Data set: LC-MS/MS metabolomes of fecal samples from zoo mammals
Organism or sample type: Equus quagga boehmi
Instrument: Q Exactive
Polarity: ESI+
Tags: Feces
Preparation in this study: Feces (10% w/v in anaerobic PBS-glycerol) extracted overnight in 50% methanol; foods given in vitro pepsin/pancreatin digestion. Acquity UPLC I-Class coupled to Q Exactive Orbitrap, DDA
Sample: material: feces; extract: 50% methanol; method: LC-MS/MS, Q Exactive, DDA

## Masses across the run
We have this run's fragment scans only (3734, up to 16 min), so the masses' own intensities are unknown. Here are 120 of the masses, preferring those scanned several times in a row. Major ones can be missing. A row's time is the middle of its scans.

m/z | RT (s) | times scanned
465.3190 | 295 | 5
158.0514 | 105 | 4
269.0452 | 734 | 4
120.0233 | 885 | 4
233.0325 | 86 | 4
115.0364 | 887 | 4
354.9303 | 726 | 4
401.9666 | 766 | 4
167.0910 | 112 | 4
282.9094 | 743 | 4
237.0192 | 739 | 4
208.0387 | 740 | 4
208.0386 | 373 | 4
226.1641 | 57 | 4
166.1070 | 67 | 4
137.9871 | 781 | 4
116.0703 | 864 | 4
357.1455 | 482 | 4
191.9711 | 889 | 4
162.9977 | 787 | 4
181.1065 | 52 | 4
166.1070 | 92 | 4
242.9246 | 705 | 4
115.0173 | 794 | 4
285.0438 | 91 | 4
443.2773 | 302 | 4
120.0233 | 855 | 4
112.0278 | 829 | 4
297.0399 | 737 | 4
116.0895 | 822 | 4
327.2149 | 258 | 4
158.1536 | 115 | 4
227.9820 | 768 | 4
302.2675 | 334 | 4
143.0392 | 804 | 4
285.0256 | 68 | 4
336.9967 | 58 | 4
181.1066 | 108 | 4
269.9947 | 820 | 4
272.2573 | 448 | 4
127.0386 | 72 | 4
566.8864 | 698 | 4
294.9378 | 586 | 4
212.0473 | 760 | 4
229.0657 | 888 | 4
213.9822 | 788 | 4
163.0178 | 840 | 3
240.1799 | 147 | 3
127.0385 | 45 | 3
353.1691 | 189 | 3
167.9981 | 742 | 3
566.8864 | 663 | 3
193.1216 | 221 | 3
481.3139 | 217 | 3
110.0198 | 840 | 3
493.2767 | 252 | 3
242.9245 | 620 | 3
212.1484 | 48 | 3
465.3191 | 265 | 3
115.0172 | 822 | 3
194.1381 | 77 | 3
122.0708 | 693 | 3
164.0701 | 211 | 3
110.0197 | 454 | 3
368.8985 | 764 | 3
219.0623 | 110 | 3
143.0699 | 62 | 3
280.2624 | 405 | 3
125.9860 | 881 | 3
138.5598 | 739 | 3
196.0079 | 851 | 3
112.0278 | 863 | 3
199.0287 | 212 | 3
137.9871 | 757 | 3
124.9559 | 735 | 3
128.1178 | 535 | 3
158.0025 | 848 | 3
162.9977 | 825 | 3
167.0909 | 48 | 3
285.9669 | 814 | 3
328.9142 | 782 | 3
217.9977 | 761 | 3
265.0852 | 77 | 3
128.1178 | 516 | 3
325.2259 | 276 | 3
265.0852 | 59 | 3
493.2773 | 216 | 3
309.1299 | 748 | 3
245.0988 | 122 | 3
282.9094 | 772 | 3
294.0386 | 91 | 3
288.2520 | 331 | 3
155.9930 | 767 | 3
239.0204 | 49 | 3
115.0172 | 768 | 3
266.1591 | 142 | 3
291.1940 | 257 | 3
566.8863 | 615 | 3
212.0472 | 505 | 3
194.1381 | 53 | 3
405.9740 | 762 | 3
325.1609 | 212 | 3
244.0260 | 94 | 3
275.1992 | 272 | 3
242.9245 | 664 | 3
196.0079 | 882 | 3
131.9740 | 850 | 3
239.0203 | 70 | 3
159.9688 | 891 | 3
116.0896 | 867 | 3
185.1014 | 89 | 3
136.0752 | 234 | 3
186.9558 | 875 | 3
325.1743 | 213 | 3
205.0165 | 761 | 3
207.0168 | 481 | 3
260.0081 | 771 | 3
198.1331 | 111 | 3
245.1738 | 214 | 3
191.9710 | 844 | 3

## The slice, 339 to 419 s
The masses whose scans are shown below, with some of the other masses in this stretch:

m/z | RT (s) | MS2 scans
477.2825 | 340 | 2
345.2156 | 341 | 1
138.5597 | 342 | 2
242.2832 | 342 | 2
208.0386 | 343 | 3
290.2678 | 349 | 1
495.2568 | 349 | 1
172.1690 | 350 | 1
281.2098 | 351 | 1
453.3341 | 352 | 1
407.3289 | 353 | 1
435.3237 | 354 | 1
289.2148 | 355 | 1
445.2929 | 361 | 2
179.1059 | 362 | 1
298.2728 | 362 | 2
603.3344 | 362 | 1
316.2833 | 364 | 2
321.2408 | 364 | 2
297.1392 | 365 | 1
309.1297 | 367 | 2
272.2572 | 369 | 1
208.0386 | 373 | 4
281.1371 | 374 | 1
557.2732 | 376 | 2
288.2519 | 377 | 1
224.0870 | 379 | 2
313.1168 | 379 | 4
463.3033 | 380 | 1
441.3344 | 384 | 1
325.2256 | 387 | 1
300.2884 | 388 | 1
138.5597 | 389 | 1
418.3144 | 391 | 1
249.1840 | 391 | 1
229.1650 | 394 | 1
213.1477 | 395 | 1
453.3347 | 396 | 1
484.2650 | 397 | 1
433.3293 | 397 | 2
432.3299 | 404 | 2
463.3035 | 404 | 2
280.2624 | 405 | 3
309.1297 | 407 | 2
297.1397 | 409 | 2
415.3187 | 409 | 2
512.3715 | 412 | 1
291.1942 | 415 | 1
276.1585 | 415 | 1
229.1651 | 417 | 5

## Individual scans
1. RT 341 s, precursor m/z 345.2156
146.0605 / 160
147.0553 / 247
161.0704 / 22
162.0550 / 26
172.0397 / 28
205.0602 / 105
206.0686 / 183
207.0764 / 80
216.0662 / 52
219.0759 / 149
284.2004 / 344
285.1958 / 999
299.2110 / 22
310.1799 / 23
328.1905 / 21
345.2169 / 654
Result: Likely formula C20H28N2O3 ([M+H]+, ion C20H29N2O3+).

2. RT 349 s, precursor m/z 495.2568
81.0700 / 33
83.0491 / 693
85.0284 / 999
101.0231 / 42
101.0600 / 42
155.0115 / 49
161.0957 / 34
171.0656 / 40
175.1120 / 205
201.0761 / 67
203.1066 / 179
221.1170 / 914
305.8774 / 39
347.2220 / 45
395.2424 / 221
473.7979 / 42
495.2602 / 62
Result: Precursor ion composition C26H39O9+; no structure assigned.

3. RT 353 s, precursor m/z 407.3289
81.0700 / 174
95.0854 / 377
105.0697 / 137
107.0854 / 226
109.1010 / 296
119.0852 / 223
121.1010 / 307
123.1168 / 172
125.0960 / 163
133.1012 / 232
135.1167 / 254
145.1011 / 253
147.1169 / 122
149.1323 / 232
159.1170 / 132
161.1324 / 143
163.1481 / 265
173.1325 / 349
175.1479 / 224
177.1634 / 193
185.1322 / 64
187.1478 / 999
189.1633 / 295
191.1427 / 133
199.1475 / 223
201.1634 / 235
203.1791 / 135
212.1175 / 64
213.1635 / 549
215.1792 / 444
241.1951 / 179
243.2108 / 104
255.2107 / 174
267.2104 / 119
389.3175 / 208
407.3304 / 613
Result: Fragments: 215.1792 C16H23+, 213.1635 C16H21+, 187.1478 C14H19+. Ion formula C29H43O+; adduct and structure open.

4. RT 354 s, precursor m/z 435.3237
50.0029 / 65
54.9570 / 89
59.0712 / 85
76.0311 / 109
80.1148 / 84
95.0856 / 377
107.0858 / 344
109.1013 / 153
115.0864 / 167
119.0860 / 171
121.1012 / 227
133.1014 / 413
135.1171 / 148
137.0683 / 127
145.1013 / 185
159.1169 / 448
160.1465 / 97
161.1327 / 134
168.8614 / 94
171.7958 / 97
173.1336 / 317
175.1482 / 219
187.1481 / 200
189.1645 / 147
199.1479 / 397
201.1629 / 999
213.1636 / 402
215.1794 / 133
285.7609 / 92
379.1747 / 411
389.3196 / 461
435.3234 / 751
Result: Ion formula C30H43O2+; adduct and structure open.
Possible structures (probability):
Gypsogenin, CC1(C)CCC2(C(=O)O)CCC3(C)C(=CCC4C5(C)CCC(O)C(C)(C=O)C5CCC43C)C2C1 as [M+H-2H2O]+ (17%)
CC(=CC=CC(C)C1CCC2(C)C3CCC4C(C)(C)C(=O)CCC45CC35CCC12C)C(=O)O as [M+H-H2O]+ (9%)
Wilforlide B, CC12CC(OC1=O)C1(C)CCC3(C)C(=CCC4C5(C)CCC(=O)C(C)(C)C5CCC43C)C1C2 as [M+H-H2O]+ (6%)
C=C(C)C1CCC2(C(=O)O)CCC3(C)C(CCC4C5(C)C(C=O)=CC(C)(C)C5CCC43C)C12 as [M+H-H2O]+ (4%)
none of these (64%)

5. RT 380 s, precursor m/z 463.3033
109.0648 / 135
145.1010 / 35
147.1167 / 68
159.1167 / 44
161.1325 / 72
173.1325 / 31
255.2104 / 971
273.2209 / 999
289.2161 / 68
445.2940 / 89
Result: Peaks explained: 273.2209 C19H29O+, 255.2104 C19H27+, 109.0648 C7H9O+. Ion formula C27H43O6+; adduct and structure open.

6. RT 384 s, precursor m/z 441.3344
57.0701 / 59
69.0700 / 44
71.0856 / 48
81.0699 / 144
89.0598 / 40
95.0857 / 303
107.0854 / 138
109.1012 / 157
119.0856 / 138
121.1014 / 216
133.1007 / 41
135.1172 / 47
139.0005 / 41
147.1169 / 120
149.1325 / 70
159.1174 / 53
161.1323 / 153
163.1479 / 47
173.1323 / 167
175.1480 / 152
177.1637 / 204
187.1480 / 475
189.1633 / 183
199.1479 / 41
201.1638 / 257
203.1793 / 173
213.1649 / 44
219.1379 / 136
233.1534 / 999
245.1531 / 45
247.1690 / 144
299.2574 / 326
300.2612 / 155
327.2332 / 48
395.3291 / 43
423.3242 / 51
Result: Ion formula C29H45O3+; adduct and structure open.

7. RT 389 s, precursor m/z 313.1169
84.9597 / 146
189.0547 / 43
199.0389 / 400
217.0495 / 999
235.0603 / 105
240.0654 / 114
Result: Level 4: C17H16N2O4 | [M+H]+.

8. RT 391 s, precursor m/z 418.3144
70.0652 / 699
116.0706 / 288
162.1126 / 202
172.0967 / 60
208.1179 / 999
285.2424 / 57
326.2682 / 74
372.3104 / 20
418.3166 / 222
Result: Assigned product ions: 326.2682 C19H36NO3+, 208.1179 C8H18NO5+, 172.0967 C8H14NO3+, 162.1126 C7H16NO3+, 116.0706 C5H10NO2+, 70.0652 C4H8N+. Formula only (level 4): C22H43NO6, [M+H]+.

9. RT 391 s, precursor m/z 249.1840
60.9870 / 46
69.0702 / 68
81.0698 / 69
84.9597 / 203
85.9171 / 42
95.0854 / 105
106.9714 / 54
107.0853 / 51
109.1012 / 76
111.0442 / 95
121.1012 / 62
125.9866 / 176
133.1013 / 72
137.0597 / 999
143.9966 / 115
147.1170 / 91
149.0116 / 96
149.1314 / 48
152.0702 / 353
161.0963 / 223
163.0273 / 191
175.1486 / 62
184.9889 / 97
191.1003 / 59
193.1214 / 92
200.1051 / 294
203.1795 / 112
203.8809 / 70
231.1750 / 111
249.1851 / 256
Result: Fragment formulas: 231.1750 C16H23O+, 203.1795 C15H23+, 161.0963 C11H13O+, 137.0597 C8H9O2+. Ion formula C16H25O2+; adduct and structure open.
Possible structures for C16H24O2 [M+H]+ (probability):
Octyl phenylacetate, CCCCCCCCOC(=O)Cc1ccccc1 (10%)
2,5-bis(3-methylbutyl)cyclohexa-2,5-diene-1,4-dione, CC(C)CCC1=CC(=O)C(CCC(C)C)=CC1=O (3%)
none of these (87%)

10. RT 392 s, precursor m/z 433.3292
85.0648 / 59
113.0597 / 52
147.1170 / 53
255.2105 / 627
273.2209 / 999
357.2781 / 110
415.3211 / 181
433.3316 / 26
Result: Ion formula C27H45O4+; adduct and structure open.

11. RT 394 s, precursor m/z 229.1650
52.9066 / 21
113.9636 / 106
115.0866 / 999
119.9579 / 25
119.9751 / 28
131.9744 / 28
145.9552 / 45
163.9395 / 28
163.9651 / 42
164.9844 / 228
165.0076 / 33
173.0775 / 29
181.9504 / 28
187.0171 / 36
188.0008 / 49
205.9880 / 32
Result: Ion formula C10H21N4O2+; adduct and structure open.

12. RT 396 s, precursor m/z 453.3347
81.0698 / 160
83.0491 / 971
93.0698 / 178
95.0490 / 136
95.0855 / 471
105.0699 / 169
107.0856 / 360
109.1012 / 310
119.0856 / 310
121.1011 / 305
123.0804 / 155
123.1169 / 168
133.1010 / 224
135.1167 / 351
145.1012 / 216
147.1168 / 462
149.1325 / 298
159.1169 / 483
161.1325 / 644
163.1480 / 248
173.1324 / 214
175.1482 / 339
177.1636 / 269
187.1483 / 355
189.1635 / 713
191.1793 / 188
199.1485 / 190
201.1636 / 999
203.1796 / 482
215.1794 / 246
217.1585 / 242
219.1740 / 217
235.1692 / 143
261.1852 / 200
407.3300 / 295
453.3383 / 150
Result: Fragment formulas: 201.1636 C15H21+, 83.0491 C5H7O+. Ion formula C30H45O3+; adduct and structure open.

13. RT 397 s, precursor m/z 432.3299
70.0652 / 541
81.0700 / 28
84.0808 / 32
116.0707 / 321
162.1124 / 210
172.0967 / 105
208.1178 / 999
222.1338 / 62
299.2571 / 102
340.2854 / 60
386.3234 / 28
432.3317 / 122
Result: Assigned ions: 299.2571 C18H35O3+, 208.1178 C8H18NO5+, 172.0967 C8H14NO3+, 162.1124 C7H16NO3+, 116.0707 C5H10NO2+, 70.0652 C4H8N+. Ion formula probably C23H46NO6+.

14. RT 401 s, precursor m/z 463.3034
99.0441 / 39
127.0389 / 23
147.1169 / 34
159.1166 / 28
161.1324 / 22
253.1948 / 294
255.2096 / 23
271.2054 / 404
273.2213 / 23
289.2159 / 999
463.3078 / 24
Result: Ion formula C27H43O6+; adduct and structure open.

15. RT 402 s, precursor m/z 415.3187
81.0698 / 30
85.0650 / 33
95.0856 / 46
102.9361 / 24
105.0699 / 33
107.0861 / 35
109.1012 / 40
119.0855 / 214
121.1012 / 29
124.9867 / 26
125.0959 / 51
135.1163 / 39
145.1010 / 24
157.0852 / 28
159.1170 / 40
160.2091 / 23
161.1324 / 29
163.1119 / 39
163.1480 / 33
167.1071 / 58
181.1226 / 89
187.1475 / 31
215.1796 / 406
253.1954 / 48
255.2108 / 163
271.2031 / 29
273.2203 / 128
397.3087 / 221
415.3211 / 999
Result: Fragment formulas: 397.3087 C27H41O2+, 255.2108 C19H27+, 215.1796 C16H23+, 119.0855 C9H11+. Ion formula C27H43O3+; adduct and structure open.

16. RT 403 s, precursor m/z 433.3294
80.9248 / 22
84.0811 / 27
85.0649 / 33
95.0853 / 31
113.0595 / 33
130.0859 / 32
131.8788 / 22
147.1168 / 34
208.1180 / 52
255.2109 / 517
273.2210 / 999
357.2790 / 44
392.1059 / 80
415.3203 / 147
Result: Ion formula C27H45O4+; adduct and structure open.

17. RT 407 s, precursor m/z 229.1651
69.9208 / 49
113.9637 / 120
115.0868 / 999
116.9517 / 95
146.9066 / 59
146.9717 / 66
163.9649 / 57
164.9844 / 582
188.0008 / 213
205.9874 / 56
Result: Ion formula C10H21N4O2+; adduct and structure open.

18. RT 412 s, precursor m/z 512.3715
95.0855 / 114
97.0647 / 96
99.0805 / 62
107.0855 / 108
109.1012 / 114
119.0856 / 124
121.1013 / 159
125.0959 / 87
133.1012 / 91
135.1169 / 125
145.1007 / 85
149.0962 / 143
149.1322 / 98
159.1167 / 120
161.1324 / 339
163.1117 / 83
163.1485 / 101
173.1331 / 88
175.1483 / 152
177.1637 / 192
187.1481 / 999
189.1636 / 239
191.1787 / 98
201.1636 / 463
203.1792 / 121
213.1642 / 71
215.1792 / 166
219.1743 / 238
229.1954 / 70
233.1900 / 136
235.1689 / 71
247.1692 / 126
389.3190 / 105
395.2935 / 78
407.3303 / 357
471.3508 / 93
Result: Ion formula C32H50NO4+; adduct and structure open. Likely class: Prenol lipids.

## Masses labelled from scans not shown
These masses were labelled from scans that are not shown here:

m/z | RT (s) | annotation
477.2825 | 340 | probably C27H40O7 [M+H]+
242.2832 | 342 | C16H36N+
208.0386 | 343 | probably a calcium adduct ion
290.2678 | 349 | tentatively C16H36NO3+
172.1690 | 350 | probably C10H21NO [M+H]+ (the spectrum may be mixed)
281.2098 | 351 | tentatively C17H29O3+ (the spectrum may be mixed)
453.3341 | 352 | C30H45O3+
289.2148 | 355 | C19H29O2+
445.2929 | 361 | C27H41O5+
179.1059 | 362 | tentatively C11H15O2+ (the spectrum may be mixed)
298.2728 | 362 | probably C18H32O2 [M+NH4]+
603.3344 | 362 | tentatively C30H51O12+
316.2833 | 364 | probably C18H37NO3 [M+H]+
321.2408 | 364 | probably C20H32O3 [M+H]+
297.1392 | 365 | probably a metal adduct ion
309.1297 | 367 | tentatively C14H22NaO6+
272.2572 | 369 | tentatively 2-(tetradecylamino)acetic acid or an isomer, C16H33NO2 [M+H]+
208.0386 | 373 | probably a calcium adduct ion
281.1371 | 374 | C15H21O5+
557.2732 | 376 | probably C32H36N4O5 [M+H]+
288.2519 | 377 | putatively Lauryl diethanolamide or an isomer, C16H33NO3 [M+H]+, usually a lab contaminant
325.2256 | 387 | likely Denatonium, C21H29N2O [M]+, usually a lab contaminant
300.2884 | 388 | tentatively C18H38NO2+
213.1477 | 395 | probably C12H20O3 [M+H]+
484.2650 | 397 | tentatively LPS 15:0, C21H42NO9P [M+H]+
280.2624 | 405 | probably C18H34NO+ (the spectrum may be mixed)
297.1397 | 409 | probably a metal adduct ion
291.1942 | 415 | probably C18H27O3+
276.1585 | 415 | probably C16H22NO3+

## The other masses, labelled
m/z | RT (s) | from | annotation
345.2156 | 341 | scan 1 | probably C20H28N2O3 [M+H]+
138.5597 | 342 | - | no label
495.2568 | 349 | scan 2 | C26H39O9+
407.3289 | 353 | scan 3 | C29H43O+
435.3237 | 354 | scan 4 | C30H43O2+
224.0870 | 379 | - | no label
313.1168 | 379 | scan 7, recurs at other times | probably C17H16N2O4 [M+H]+ (perhaps background, or a peak's tail)
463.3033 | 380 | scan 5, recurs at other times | C27H43O6+ (perhaps background, or a peak's tail)
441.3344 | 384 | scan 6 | C29H45O3+
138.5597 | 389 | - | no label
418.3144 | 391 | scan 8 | probably C22H43NO6 [M+H]+
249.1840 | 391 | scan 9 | C16H25O2+
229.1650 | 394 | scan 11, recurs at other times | C10H21N4O2+ (perhaps background, or a peak's tail)
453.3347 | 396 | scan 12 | C30H45O3+
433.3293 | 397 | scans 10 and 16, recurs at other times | C27H45O4+ (perhaps background, or a peak's tail)
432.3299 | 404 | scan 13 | tentatively C23H46NO6+
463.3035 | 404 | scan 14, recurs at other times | C27H43O6+ (perhaps background, or a peak's tail)
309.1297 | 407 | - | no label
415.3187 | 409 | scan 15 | C27H43O3+
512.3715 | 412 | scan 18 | C32H50NO4+
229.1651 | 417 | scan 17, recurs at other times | C10H21N4O2+ (perhaps background, or a peak's tail)